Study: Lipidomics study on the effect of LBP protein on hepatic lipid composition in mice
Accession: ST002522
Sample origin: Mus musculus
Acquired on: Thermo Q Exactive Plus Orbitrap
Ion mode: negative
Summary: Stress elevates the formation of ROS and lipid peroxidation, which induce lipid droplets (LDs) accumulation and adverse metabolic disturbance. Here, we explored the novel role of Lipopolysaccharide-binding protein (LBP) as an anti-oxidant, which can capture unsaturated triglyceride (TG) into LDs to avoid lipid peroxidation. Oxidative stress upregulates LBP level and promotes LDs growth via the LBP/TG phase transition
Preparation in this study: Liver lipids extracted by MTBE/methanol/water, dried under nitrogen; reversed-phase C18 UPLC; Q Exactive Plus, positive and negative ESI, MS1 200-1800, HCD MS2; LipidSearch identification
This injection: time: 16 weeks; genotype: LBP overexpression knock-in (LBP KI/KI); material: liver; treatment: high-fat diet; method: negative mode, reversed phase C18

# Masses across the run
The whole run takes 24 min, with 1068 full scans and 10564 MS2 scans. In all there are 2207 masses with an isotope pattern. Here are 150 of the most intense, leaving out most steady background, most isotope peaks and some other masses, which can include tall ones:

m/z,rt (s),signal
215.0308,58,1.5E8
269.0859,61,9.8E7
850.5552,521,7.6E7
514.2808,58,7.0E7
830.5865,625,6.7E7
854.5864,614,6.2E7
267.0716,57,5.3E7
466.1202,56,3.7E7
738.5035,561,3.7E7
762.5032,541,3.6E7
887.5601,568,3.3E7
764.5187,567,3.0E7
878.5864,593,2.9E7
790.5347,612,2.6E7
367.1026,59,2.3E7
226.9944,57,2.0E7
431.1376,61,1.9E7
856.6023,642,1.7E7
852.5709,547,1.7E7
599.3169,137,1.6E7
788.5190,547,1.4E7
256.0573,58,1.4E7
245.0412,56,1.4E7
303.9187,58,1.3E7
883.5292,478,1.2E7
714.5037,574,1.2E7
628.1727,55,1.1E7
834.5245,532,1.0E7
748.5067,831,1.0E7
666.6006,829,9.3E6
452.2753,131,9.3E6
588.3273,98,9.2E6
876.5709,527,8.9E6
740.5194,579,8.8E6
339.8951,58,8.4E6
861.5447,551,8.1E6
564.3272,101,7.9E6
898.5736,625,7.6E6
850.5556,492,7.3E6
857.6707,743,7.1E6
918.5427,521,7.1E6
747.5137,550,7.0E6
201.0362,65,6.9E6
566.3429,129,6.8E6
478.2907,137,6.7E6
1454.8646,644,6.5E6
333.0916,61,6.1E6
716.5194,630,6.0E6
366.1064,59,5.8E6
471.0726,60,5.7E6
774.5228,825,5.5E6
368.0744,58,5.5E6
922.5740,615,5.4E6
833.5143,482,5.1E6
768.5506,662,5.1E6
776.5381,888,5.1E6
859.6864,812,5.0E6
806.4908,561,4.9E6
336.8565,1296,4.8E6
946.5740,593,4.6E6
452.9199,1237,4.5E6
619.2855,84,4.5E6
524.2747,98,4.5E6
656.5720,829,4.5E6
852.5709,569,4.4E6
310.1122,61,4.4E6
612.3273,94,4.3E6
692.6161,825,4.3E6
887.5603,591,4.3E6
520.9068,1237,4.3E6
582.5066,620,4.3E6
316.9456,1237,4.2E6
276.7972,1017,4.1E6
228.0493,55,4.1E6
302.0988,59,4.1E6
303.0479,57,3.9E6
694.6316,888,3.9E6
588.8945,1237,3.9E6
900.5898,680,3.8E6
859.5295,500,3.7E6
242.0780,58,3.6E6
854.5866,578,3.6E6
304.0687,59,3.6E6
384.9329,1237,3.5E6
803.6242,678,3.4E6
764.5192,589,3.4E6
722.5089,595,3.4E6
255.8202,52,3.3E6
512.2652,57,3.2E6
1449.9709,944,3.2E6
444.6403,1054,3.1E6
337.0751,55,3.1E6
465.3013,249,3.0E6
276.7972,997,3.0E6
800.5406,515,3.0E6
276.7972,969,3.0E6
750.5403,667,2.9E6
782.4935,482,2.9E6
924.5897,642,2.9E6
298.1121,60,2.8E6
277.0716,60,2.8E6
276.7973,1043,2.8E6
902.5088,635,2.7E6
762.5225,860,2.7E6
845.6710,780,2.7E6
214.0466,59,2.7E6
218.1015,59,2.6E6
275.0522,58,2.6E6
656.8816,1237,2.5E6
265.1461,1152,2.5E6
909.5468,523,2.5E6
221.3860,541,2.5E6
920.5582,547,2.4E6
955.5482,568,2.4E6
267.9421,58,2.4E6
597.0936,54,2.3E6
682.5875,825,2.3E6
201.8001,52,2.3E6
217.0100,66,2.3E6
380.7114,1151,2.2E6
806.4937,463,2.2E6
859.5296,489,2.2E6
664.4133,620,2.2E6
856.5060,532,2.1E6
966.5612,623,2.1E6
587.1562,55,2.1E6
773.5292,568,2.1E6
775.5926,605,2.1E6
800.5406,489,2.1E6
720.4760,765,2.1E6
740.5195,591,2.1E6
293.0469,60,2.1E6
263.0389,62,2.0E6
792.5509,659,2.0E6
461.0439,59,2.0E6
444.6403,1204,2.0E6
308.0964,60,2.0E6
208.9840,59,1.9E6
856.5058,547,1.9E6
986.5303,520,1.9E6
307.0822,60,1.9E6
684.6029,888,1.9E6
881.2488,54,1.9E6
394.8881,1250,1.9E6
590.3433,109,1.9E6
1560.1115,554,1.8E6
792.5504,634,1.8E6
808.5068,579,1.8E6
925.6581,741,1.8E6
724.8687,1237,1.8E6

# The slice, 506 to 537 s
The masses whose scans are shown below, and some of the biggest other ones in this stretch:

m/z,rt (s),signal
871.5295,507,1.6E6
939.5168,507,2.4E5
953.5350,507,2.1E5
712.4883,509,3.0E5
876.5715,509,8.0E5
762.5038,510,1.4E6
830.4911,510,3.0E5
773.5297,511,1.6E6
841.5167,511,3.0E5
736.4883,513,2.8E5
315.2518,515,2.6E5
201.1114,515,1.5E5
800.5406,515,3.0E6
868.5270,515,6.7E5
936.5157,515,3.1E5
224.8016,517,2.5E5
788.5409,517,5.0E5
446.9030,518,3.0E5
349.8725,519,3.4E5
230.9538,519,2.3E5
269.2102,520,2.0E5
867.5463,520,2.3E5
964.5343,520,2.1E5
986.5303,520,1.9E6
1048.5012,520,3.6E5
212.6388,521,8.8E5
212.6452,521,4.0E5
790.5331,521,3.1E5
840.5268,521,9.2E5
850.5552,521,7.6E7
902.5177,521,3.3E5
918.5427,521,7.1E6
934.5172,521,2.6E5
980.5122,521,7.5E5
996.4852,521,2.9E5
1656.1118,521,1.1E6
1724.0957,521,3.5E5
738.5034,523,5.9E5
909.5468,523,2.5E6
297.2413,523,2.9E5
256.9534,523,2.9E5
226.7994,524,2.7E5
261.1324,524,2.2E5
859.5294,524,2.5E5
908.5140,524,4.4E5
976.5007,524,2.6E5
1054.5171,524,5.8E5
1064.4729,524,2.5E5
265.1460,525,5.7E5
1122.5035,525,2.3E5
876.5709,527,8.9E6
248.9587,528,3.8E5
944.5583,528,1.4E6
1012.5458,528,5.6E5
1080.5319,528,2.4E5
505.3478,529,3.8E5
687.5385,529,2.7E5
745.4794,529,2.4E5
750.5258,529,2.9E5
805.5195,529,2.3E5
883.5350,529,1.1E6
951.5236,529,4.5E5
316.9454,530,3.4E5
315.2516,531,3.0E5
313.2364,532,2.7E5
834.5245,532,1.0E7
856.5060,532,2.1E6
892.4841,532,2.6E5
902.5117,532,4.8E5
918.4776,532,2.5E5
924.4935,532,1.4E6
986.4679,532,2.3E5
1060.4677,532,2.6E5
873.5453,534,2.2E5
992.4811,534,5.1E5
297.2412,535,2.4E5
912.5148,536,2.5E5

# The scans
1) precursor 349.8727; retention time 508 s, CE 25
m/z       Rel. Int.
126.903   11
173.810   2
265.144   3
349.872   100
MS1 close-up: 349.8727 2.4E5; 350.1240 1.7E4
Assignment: Reads as inorganic or metal-containing ion. This scan alone may not settle the call.

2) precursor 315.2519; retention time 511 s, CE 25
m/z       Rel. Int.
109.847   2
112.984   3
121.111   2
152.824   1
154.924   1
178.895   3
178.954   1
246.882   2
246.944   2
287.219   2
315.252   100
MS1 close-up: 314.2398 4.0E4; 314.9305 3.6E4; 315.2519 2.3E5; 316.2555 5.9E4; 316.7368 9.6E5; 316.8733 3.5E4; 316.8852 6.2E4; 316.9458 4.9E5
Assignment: The ion is C18H35O4-. This scan alone may not settle the call.

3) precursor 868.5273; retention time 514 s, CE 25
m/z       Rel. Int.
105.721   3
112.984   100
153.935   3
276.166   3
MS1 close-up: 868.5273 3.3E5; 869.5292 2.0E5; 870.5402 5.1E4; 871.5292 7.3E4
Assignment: Ion formula probably C44H80NNaO12P-. Another ion of the same compound would help confirm this.
Annotated peaks:
  112.984: C2H2NaO4-

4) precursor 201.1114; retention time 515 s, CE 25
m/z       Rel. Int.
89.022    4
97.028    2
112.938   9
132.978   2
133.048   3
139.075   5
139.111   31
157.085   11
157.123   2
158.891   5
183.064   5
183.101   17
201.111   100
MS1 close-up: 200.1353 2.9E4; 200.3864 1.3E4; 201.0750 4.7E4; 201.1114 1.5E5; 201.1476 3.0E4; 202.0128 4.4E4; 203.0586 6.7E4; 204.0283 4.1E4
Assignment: Ion formula probably C10H17O4-.
Annotated peaks:
  201.111: C10H17O4- (precursor)
  183.101: C10H15O3-
  157.085: C8H13O3-
  139.111: C9H15O-
  139.075: C8H11O2-
  97.028: C5H5O2-

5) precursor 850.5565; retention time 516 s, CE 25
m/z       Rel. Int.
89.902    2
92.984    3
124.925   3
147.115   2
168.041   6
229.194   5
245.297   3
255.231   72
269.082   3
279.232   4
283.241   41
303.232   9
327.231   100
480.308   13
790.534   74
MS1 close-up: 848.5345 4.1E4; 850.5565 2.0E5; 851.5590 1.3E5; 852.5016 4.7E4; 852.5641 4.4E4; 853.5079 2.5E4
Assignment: Level 3: PC 16:0_22:6 | C46H80NO8P | [M+HCOO]-.
Annotated peaks:
  790.534: C45H77NO8P-
  480.308: C30H42NO4-
  327.231: C22H31O2-
  283.241: C21H31-
  255.231: C16H31O2-
  229.194: C17H25-
  168.041: C4H11NO4P-

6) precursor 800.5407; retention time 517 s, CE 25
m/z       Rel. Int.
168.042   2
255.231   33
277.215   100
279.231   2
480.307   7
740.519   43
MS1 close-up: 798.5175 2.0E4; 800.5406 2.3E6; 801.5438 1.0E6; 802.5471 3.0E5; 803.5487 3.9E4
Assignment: phosphatidylcholine; PC 16:0_18:3; C42H78NO8P; [M+HCOO]-.
Annotated peaks:
  740.519: C41H75NO8P-
  480.307: C23H47NO7P-
  277.215: C18H29O2-
  255.231: C16H31O2-

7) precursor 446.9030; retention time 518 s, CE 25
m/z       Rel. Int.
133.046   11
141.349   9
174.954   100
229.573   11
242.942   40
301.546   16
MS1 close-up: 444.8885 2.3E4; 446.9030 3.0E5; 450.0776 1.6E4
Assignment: Reads as inorganic or metal-containing ion. This scan alone may not settle the call.

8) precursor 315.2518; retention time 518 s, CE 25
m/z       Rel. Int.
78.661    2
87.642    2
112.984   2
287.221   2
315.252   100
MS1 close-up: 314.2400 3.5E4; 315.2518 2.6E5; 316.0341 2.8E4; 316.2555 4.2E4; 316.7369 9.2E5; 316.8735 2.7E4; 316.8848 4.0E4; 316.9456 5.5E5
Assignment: The ion is C18H35O4-. This scan alone may not settle the call.

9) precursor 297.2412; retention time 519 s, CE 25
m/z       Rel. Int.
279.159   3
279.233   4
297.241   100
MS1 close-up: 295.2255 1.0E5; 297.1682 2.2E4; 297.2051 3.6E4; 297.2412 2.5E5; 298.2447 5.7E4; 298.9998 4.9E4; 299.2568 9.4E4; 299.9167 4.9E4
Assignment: The ion is C18H33O3-. This scan alone may not settle the call.

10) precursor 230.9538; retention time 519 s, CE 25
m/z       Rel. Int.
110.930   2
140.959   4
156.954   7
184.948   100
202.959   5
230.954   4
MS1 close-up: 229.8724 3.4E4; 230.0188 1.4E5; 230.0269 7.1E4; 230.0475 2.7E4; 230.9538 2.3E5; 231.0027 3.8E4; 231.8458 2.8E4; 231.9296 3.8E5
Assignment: Reads as inorganic or metal-containing ion.

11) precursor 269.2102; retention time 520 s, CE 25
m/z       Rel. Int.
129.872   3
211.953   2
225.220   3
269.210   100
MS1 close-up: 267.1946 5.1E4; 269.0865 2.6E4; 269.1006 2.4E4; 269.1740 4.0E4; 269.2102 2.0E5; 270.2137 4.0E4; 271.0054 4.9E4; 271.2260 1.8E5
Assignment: Ion formula probably C16H29O3-. This scan alone may not settle the call.

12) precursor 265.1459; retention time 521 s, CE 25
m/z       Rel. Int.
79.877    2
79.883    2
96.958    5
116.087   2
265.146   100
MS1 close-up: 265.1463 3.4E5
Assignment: The ion is C12H25O4S-. This scan alone may not settle the call.

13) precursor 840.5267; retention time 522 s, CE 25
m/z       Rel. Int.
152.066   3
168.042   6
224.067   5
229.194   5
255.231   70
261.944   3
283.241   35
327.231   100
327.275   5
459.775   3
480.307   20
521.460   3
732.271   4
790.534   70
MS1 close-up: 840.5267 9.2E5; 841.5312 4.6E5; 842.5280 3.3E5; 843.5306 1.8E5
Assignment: Comes out with scan 5, and together they fit one molecule, C46H80NO8P, as [M+HCOO]- there and [M+Cl]- here. So this ion is probably C46H80ClNO8P-.
Annotated peaks:
  327.231: C22H31O2-
  283.241: C21H31-
  255.231: C16H31O2-
  229.194: C17H25-

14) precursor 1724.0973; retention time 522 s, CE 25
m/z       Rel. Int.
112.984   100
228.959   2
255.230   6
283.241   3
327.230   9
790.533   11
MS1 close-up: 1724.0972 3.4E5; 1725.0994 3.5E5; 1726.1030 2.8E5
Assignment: Ion formula probably C90H165O26P2-. Another ion of the same compound would help confirm this. Much of the strong signal is not assigned to this ion.

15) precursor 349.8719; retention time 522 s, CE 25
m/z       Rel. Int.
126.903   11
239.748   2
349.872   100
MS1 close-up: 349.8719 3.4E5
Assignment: Reads as inorganic or metal-containing ion. This scan alone may not settle the call.

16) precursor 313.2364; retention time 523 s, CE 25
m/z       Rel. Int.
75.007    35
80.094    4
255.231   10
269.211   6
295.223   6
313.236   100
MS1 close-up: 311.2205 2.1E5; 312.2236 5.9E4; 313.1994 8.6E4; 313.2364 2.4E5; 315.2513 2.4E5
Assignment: Ion formula probably C18H33O4-.

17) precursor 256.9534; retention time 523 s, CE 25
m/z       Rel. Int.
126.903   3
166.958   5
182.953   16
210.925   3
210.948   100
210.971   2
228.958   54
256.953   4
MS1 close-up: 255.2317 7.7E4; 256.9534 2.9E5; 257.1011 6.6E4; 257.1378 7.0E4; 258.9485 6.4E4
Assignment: Reads as inorganic or metal-containing ion.

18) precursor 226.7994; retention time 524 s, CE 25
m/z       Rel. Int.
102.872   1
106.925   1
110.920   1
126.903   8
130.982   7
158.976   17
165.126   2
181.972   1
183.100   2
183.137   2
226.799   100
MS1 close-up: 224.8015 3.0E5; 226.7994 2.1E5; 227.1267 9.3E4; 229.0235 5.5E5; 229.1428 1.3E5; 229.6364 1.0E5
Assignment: Reads as inorganic or metal-containing ion.

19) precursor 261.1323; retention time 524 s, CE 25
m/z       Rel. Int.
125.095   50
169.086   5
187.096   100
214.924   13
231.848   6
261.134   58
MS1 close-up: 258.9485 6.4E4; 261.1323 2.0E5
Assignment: Ion formula probably C12H21O6-.
Annotated peaks:
  261.134: C12H21O6- (precursor)
  187.096: C9H15O4-
  169.086: C9H13O3-
  125.095: C8H13O-

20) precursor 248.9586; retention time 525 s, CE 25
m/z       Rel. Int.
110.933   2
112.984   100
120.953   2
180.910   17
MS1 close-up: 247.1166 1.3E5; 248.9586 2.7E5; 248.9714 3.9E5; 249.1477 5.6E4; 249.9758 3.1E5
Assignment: Reads as inorganic or metal-containing ion. The spectrum may be mixed.

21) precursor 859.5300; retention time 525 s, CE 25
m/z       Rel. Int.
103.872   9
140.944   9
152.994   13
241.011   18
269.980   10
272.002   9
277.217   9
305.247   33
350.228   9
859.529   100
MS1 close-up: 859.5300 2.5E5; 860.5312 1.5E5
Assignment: Ion formula probably C45H80O13P-.

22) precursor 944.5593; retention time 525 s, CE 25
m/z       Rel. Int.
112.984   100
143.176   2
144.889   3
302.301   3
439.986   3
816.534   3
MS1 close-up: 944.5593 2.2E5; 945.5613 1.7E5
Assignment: Ion formula probably C50H84NNaO12P-. Another ion of the same compound would help confirm this.
Annotated peaks:
  112.984: C2H2NaO4-

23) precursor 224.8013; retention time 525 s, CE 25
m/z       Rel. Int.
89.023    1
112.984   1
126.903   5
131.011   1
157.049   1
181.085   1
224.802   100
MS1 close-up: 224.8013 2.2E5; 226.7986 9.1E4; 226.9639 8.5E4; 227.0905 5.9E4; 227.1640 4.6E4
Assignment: Reads as inorganic or metal-containing ion. This scan alone may not settle the call.

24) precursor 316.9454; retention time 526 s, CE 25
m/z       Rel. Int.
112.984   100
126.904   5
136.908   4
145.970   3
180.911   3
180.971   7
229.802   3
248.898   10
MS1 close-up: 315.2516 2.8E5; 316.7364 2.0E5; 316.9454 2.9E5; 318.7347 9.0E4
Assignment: Reads as inorganic or metal-containing ion.

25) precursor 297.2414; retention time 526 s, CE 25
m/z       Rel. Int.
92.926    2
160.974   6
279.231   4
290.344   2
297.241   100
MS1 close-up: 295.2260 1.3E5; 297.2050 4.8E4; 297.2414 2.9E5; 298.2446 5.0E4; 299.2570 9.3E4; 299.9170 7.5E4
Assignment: Ion formula probably C18H33O3-.

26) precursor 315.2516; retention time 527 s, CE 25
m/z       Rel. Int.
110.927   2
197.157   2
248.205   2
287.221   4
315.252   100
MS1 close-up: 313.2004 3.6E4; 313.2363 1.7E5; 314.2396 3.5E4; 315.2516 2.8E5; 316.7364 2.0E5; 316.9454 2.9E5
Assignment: The ion is C18H35O4-. This scan alone may not settle the call.

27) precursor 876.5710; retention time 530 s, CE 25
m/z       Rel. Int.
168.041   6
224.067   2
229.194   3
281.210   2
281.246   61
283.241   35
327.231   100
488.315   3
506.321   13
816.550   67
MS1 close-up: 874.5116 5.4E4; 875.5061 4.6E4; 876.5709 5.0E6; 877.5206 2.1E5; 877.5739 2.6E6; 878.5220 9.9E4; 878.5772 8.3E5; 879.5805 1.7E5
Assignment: Level 3: PC 18:1_22:6 | C48H82NO8P | [M+HCOO]-.
Annotated peaks:
  816.550: C47H79NO8P-
  506.321: C25H49NO7P-
  327.231: C22H31O2-
  283.241: C21H31-
  281.246: C18H33O2-
  168.041: C4H11NO4P-

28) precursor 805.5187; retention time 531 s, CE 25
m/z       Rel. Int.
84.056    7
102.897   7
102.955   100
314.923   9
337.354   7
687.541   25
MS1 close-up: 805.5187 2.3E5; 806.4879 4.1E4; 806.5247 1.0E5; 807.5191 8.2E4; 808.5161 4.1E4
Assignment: Ion formula probably C42H78O12P-. Another ion of the same compound would help confirm this. Much of the strong signal is not assigned to this ion.

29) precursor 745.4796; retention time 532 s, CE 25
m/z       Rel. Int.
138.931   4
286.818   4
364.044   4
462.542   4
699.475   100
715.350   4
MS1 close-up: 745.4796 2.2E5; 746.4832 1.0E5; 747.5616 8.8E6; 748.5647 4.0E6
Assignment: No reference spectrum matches. Tentative formulas, best first: C38H69N2O12-, score 0.11.

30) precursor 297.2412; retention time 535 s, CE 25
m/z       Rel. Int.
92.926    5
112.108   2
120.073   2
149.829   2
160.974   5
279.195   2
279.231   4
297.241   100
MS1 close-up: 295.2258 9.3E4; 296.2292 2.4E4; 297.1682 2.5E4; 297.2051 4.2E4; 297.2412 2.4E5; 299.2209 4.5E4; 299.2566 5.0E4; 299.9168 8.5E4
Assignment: Ion formula probably C18H33O3-. This scan alone may not settle the call.

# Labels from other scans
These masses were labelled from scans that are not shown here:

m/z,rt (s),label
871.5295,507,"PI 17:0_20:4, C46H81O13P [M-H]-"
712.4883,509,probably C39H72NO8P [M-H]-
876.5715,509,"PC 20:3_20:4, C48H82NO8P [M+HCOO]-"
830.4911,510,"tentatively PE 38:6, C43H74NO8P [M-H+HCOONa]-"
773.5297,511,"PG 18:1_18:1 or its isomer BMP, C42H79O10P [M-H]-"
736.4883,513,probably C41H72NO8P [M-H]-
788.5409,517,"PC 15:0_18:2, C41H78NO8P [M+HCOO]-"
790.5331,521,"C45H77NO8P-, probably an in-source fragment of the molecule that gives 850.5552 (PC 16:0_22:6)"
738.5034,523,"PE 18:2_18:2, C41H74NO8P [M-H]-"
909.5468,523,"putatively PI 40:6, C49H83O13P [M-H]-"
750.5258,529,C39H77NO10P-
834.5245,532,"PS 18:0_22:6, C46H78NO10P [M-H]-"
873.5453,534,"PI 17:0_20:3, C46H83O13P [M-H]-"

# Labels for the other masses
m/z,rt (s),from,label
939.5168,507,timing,probably [M-H+HCOONa]- of the molecule that gives 871.5295 (PI 17:0_20:4)
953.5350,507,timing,probably [M-H+CH3COONa]- of the molecule that gives 871.5295 (PI 17:0_20:4)
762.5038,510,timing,probably [M-H]- of the molecule that gives 830.4911 (tentatively PE 38:6)
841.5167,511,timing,probably [M-H+HCOONa]- of the molecule that gives 773.5297 (PG 18:1_18:1 or its isomer BMP)
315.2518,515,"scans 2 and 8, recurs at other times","probably C18H35O4- (perhaps background, or a peak's tail)"
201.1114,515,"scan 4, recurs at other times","tentatively C10H17O4- (perhaps background, or a peak's tail)"
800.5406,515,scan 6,"PC 16:0_18:3, C42H78NO8P [M+HCOO]-"
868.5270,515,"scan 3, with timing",probably [M+HCOO+HCOONa]- of the molecule that gives 800.5406 (PC 16:0_18:3)
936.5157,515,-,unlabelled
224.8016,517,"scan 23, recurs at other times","probably an inorganic or metal-containing ion (perhaps background, or a peak's tail)"
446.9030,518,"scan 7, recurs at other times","probably an inorganic or metal-containing ion (perhaps background, or a peak's tail)"
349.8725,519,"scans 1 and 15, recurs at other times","probably an inorganic or metal-containing ion (perhaps background, or a peak's tail)"
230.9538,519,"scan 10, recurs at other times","probably an inorganic or metal-containing ion (perhaps background, or a peak's tail)"
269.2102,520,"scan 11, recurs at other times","tentatively C16H29O3- (perhaps background, or a peak's tail)"
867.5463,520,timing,probably [M+NO3]- of the molecule that gives 850.5552 (PC 16:0_22:6)
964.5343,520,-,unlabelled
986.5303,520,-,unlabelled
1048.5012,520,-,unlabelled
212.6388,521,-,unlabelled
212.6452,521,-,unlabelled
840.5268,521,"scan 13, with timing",probably [M+Cl]- of the molecule that gives 850.5552 (PC 16:0_22:6)
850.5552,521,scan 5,"PC 16:0_22:6, C46H80NO8P [M+HCOO]-"
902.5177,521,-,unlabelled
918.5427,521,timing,probably [M+HCOO+HCOONa]- of the molecule that gives 850.5552 (PC 16:0_22:6)
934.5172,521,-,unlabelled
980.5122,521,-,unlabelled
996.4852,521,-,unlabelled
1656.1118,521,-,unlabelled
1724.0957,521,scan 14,tentatively C90H165O26P2- (the spectrum may be mixed)
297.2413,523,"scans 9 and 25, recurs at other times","probably C18H33O3- (perhaps background, or a peak's tail)"
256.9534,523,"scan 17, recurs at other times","probably an inorganic or metal-containing ion (perhaps background, or a peak's tail)"
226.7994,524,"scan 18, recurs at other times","probably an inorganic or metal-containing ion (perhaps background, or a peak's tail)"
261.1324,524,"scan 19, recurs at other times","tentatively C12H21O6- (perhaps background, or a peak's tail)"
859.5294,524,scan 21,tentatively C45H80O13P-
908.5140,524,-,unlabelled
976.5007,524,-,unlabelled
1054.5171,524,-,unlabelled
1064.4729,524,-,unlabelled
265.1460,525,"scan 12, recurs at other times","probably C12H25O4S- (perhaps background, or a peak's tail)"
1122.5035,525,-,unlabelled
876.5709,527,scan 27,"PC 18:1_22:6, C48H82NO8P [M+HCOO]-"
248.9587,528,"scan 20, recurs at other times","probably an inorganic or metal-containing ion (perhaps background, or a peak's tail)"
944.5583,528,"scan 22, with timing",probably [M+HCOO+HCOONa]- of the molecule that gives 876.5709 (PC 18:1_22:6)
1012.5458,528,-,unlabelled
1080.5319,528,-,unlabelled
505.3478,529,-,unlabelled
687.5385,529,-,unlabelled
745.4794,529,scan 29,unlabelled
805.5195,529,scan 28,tentatively C42H78O12P- (the spectrum may be mixed)
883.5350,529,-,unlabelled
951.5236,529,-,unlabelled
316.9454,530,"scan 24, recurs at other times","probably an inorganic or metal-containing ion (perhaps background, or a peak's tail)"
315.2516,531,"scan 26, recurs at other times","probably C18H35O4- (perhaps background, or a peak's tail)"
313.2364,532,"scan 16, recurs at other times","tentatively C18H33O4- (perhaps background, or a peak's tail)"
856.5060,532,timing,probably [M+Na-2H]- of the molecule that gives 834.5245 (PS 18:0_22:6)
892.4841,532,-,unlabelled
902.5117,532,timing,probably [M-H+HCOONa]- of the molecule that gives 834.5245 (PS 18:0_22:6)
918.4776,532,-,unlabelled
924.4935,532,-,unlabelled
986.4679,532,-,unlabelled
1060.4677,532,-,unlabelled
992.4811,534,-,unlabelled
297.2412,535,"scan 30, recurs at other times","tentatively C18H33O3- (perhaps background, or a peak's tail)"
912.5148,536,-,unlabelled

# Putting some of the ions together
- At 507 s, 3 masses probably come from one molecule, PI 17:0_20:4 (C46H81O13P): 871.5295 [M-H]-, 939.5168 [M-H+HCOONa]- and 953.5350 [M-H+CH3COONa]-.
- At 510 s, 2 masses probably come from one molecule, tentatively PE 38:6 (C43H74NO8P): 830.4911 [M-H+HCOONa]- and 762.5038 [M-H]-.
- At 511 s, 2 masses probably come from one molecule, PG 18:1_18:1 or its isomer BMP (C42H79O10P): 773.5297 [M-H]- and 841.5167 [M-H+HCOONa]-.
- At 515 s, 2 masses probably come from one molecule, PC 16:0_18:3 (C42H78NO8P): 800.5406 [M+HCOO]- and 868.5270 [M+HCOO+HCOONa]-.
- At 521 s, 5 masses probably come from one molecule, PC 16:0_22:6 (C46H80NO8P): 850.5552 [M+HCOO]-, 840.5268 [M+Cl]-, 867.5463 [M+NO3]-, 918.5427 [M+HCOO+HCOONa]- and 790.5331 fragment.
- At 527 s, 2 masses probably come from one molecule, PC 18:1_22:6 (C48H82NO8P): 876.5709 [M+HCOO]- and 944.5583 [M+HCOO+HCOONa]-.
- At 532 s, 3 masses probably come from one molecule, PS 18:0_22:6 (C46H78NO10P): 834.5245 [M-H]-, 856.5060 [M+Na-2H]- and 902.5117 [M-H+HCOONa]-.